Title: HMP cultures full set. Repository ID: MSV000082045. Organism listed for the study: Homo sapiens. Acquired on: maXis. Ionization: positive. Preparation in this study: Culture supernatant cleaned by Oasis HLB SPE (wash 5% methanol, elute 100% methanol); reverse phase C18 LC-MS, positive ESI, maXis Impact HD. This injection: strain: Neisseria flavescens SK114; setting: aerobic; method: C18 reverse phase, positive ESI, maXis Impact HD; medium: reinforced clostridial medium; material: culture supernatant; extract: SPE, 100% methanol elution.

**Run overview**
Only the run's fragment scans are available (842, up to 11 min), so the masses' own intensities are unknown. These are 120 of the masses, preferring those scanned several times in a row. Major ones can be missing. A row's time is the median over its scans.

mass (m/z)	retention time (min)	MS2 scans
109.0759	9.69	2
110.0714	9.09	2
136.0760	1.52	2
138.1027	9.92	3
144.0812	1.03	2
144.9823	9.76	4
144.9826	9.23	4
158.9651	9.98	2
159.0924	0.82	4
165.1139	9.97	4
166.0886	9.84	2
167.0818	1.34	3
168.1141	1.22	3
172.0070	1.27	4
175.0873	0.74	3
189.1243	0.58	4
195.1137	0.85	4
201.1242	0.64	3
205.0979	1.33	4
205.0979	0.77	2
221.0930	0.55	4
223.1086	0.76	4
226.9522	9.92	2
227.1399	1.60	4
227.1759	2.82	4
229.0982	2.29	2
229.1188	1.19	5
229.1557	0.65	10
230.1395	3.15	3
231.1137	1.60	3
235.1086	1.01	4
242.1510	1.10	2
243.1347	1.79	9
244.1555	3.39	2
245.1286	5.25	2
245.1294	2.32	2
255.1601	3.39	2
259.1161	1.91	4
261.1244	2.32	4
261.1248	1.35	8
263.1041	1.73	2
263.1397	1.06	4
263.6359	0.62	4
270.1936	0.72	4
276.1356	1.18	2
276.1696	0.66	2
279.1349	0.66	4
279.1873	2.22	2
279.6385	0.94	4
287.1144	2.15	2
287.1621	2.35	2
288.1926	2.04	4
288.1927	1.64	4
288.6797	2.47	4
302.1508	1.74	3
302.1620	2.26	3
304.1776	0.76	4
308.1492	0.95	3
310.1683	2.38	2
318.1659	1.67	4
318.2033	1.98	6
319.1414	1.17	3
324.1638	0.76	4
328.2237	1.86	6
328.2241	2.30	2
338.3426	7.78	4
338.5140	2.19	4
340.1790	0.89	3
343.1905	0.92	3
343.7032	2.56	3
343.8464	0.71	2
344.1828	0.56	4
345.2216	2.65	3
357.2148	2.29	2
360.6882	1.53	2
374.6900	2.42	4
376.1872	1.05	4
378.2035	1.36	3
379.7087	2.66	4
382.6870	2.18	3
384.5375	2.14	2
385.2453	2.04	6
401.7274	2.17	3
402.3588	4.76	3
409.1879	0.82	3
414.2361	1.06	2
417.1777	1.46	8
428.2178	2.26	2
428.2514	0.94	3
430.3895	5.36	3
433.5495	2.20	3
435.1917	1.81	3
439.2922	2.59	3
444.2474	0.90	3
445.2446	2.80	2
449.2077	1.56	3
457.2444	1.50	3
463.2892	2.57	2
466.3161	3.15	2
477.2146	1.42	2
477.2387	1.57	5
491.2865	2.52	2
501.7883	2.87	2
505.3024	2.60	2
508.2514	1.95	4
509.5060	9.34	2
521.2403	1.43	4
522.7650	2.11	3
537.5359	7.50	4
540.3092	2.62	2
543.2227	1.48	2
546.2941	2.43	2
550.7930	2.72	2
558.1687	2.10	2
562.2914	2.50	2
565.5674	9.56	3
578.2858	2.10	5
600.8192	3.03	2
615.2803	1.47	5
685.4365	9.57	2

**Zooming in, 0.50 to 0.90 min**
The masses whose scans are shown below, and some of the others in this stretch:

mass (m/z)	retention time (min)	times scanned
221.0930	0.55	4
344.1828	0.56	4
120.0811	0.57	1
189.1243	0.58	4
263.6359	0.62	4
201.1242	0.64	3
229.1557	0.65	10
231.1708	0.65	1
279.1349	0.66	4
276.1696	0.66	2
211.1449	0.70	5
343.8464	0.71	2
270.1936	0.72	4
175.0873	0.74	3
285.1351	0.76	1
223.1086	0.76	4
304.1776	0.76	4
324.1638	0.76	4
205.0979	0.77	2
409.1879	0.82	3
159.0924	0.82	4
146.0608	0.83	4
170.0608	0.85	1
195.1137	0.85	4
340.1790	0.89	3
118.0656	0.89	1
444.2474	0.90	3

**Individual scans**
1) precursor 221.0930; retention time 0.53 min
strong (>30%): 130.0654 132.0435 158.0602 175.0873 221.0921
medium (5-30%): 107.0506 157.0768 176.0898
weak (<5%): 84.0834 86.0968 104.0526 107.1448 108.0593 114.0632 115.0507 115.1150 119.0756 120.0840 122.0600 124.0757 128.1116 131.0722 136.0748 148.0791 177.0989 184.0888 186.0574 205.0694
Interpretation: Tentatively Oxindolylalanine, NC(CC1C(=O)Nc2ccccc21)C(=O)O (C11H12N2O3, [M+H]+). Confidence 0.60.
Peak formulas, by exact mass:
  115.0507 C4H7N2O2+
  130.0654 C9H8N+ loss of C2H5NO3
  132.0435 C8H6NO+ loss of C3H7NO2
  136.0748 C8H10NO+ loss of C3H3NO2
  158.0602 C10H8NO+ loss of CH5NO2
  175.0873 C10H11N2O+ loss of CH2O2
  221.0921 C11H13N2O3+ precursor
Possible structures for C11H12N2O3 [M+H]+ (probability):
  Oxindolylalanine, NC(CC1C(=O)Nc2ccccc21)C(=O)O, p=0.60
  O=C(O)C1CC2c3ccccc3NOC2N1, p=0.04
  2-(3-amino-2-oxo-3,4-dihydro-1H-quinolin-4-yl)acetic acid, NC1C(=O)Nc2ccccc2C1CC(=O)O, p=0.04
  O=C(O)C1CC2(O)c3ccccc3NC2N1, p=0.03
  none of these, p=0.29

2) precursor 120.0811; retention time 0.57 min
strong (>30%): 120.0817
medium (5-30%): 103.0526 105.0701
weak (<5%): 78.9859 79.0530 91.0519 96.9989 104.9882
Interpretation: Composition C8H10N+; not identified further. A better scan would help confirm this.

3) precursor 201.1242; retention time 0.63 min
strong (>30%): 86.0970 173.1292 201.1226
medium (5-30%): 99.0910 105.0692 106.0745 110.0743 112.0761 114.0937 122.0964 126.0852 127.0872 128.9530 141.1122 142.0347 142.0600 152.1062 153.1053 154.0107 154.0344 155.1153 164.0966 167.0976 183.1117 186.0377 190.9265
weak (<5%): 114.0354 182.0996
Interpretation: Tentative composition C9H17N2O3+. Confidence 0.56.
Peak formulas, by exact mass:
  86.0970 C5H12N+
  99.0910 C5H11N2+
  105.0692 C8H9+
  112.0761 C6H10NO+ loss of C3H7NO2
  122.0964 C8H12N+ loss of CH5NO3
  127.0872 C6H11N2O+ loss of C3H6O2
  173.1292 C8H17N2O2+ loss of CO
  183.1117 C9H15N2O2+ loss of H2O
  201.1226 C9H17N2O3+ precursor
Possible structures for C9H16N2O3 [M+H]+ (probability):
  CC(C)CC1N=C(O)C(CO)N=C1O, p=0.14
  Cyclo-(Ile-Ser), CCC(C)C1NC(=O)C(CO)NC1=O, p=0.06
  none of these, p=0.80

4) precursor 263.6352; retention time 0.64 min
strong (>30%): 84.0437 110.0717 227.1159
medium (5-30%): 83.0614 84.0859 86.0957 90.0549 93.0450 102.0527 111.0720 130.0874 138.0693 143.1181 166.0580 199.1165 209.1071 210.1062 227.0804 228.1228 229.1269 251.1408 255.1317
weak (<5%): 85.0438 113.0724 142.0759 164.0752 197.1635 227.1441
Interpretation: Not annotated.

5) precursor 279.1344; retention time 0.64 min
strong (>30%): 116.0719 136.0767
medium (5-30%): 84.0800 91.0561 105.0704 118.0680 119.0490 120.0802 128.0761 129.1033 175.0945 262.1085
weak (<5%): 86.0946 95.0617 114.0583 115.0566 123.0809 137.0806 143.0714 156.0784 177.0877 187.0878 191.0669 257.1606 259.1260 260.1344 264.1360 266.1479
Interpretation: Composition C14H19N2O4+; not identified further. A better scan would help confirm this.

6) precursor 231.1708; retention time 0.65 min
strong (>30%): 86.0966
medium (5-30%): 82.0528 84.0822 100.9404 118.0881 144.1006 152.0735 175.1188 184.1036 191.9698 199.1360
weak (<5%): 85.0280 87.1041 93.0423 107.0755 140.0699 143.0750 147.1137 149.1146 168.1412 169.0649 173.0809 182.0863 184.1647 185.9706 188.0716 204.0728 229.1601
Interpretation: Likely formula C11H22N2O3 ([M+H]+, ion C11H23N2O3+). Confidence 0.86. Likely class: Carboxylic acids and derivatives.
Peak formulas, by exact mass:
  85.0280 C4H5O2+
  86.0966 C5H12N+
  144.1006 C7H14NO2+ loss of C4H9NO

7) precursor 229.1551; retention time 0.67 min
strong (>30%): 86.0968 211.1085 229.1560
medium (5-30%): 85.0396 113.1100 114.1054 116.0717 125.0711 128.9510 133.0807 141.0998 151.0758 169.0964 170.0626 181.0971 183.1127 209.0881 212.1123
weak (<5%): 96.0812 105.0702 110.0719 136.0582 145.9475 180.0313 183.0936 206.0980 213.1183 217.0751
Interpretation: Composition C11H21N2O3+; not identified further. A better scan would help confirm this.

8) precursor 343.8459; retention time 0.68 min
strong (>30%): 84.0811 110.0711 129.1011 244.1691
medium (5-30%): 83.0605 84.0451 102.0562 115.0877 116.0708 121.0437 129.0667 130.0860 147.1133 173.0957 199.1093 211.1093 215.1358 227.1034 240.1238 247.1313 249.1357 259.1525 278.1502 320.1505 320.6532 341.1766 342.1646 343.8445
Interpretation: Low-mass fragments fit 116.0708 C5H10NO2+, 84.0811 C5H10N+, 84.0451 C4H6NO+, 83.0605 C4H7N2+. Commonly read as 84.0811 (lysine or pipecolate immonium), though other structures fit.

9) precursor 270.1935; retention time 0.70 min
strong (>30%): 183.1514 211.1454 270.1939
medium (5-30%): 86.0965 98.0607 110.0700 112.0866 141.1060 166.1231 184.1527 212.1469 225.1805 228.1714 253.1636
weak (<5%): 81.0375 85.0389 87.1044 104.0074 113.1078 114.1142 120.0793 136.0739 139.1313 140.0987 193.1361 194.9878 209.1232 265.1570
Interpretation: Tentative composition C12H24N5O2+. A better scan would help confirm this.

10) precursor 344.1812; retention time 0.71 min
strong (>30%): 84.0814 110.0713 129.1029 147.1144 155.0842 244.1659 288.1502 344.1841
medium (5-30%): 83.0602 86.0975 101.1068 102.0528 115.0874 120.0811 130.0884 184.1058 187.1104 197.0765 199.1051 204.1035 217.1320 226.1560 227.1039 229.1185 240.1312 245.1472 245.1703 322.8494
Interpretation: Low-mass fragments fit 129.1029 C6H13N2O+, 115.0874 C5H11N2O+, 101.1068 C5H13N2+, 84.0814 C5H10N+, 83.0602 C4H7N2+. Commonly read as 84.0814 (lysine or pipecolate immonium), though other structures fit. Formula candidates: C15H26N3O6+ 0.15.

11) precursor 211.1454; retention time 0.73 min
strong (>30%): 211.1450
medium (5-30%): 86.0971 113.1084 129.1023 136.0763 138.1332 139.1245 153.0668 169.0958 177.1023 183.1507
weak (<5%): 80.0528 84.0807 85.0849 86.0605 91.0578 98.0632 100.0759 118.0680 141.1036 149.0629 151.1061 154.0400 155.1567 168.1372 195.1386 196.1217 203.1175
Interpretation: Tentative composition C11H19N2O2+. A better scan would help confirm this.

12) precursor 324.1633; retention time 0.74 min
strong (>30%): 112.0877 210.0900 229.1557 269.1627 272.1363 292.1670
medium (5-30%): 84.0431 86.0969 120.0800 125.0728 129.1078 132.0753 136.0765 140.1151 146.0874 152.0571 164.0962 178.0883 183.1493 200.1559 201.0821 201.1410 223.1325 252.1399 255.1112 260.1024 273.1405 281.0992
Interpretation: Low-mass fragments fit 136.0765 C8H10NO+, 86.0969 C5H12N+.

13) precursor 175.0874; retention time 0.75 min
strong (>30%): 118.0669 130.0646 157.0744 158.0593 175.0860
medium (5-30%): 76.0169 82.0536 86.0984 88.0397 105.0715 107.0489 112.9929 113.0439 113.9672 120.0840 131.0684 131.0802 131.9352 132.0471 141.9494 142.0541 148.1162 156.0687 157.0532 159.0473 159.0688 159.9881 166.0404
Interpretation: Likely formula C10H10N2O ([M+H]+, ion C10H11N2O+). A better scan would help confirm this. Confidence 0.87.
Peak formulas, by exact mass:
  107.0489 C7H7O+ loss of C3H4N2
  130.0646 C9H8N+ loss of CH3NO
  157.0744 C10H9N2+ loss of H2O
  158.0593 C10H8NO+ loss of NH3
  175.0860 C10H11N2O+ precursor

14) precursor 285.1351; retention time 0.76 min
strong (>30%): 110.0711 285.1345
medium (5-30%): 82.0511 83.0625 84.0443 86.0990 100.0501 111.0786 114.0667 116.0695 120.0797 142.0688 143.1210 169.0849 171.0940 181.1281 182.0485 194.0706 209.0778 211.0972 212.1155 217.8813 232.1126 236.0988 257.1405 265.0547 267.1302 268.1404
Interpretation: Tentative composition C15H17N4O2+. Confidence 0.58.
Peak formulas, by exact mass:
  84.0443 C4H6NO+
  100.0501 C3H6N3O+
  110.0711 C5H8N3+
  114.0667 C4H8N3O+
  116.0695 C5H10NO2+
  169.0849 C7H11N3O2+•
  194.0706 C12H8N3+ loss of C3H9NO2
  211.0972 C12H11N4+ loss of C3H6O2
  257.1405 C14H17N4O+ loss of CO
  285.1345 C15H17N4O2+ precursor
Possible structures for C15H16N4O2 [M+H]+ (probability):
  CYCLO(-HIS-PHE), O=C1NC(Cc2cnc[nH]2)C(=O)NC1Cc1ccccc1, p=0.44
  none of these, p=0.56

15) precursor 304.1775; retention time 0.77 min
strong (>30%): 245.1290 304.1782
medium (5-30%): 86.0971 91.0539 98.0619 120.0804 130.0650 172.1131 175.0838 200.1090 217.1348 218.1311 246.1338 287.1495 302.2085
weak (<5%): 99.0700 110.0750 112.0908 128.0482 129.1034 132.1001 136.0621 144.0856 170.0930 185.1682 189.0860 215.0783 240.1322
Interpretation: [M+H]+ of C15H21N5O2; probably N=C(N)NCCCC1NC(=O)C(Cc2ccccc2)NC1=O or a near isomer. Confidence 0.76. Likely class: Carboxylic acids and derivatives.
Peak formulas, by exact mass:
  86.0971 C5H12N+
  91.0539 C7H7+
  128.0482 C9H6N+
  130.0650 C9H8N+
  136.0621 C5H6N5+
  170.0930 C7H12N3O2+
  175.0838 C8H9N5+•
  215.0783 C10H9N5O+•
  245.1290 C14H17N2O2+ loss of CH5N3
  287.1495 C15H19N4O2+ loss of NH3
  304.1782 C15H22N5O2+ precursor

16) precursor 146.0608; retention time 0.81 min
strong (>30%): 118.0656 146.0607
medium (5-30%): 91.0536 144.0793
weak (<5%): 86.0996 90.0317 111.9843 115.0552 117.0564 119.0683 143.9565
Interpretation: Composition C9H8NO+; not identified further. A better scan would help confirm this. Confidence 0.93.
Peak formulas, by exact mass:
  91.0536 C7H7+ loss of C2HNO
  118.0656 C8H8N+ loss of CO
  146.0607 C9H8NO+ precursor

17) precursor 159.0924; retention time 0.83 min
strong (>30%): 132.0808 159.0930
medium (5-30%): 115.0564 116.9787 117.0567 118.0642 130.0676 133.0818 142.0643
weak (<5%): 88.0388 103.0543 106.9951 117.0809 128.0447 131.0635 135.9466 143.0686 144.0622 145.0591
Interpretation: Mass differences fit HCN to 132.0808. Formula candidates: C10H11N2+ 0.99. If right, neutral C10H10N2, [M+H]+. Assuming C10H11N2+: peaks explained: 142.0643 C10H8N+, 132.0808 C9H10N+, 118.0642 C8H8N+.

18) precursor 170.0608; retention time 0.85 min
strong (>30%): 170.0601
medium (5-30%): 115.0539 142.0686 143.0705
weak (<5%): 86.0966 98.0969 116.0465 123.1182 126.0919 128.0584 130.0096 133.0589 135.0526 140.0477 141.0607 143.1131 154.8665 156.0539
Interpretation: Tentative composition C11H8NO+. A better scan would help confirm this.

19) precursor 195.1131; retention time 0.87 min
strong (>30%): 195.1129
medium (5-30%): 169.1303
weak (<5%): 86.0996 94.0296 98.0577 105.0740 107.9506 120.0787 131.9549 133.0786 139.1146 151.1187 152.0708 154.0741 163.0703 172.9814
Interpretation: Composition C10H15N2O2+; not identified further. A better scan would help confirm this.

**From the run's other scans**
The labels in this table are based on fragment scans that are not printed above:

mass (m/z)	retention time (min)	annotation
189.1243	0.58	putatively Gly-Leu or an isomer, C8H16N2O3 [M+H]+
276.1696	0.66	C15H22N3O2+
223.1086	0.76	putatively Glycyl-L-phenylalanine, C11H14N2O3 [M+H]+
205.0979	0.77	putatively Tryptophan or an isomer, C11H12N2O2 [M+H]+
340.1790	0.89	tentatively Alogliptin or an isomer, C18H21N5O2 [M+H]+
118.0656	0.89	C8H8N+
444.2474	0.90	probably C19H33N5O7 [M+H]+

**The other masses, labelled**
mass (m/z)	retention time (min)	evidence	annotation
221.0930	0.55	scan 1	tentatively Oxindolylalanine, C11H12N2O3 [M+H]+
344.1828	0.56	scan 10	not assigned
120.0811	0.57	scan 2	probably C8H10N+
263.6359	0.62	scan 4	not assigned
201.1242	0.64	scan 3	tentatively C9H17N2O3+
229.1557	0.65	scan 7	probably C11H21N2O3+
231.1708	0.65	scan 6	probably C11H22N2O3 [M+H]+
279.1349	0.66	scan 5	probably C14H19N2O4+
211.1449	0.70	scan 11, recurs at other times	tentatively C11H19N2O2+ (perhaps background, or a peak's tail)
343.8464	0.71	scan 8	not assigned
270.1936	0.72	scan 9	tentatively C12H24N5O2+
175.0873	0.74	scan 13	probably C10H10N2O [M+H]+
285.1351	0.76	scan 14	tentatively C15H17N4O2+
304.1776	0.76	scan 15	likely N=C(N)NCCCC1NC(=O)C(Cc2ccccc2)NC1=O or an isomer, C15H21N5O2 [M+H]+
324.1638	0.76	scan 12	not assigned
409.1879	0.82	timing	probably [2M+H]+ of the molecule that gives 205.0979 (putatively Tryptophan or an isomer)
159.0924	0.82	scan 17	not assigned
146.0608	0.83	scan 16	probably C9H8NO+
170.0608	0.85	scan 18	tentatively C11H8NO+
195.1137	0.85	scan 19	probably C10H15N2O2+

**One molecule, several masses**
- At 0.77 min, 2 masses probably come from one molecule, putatively Tryptophan or an isomer (C11H12N2O2): 205.0979 [M+H]+ and 409.1879 [2M+H]+.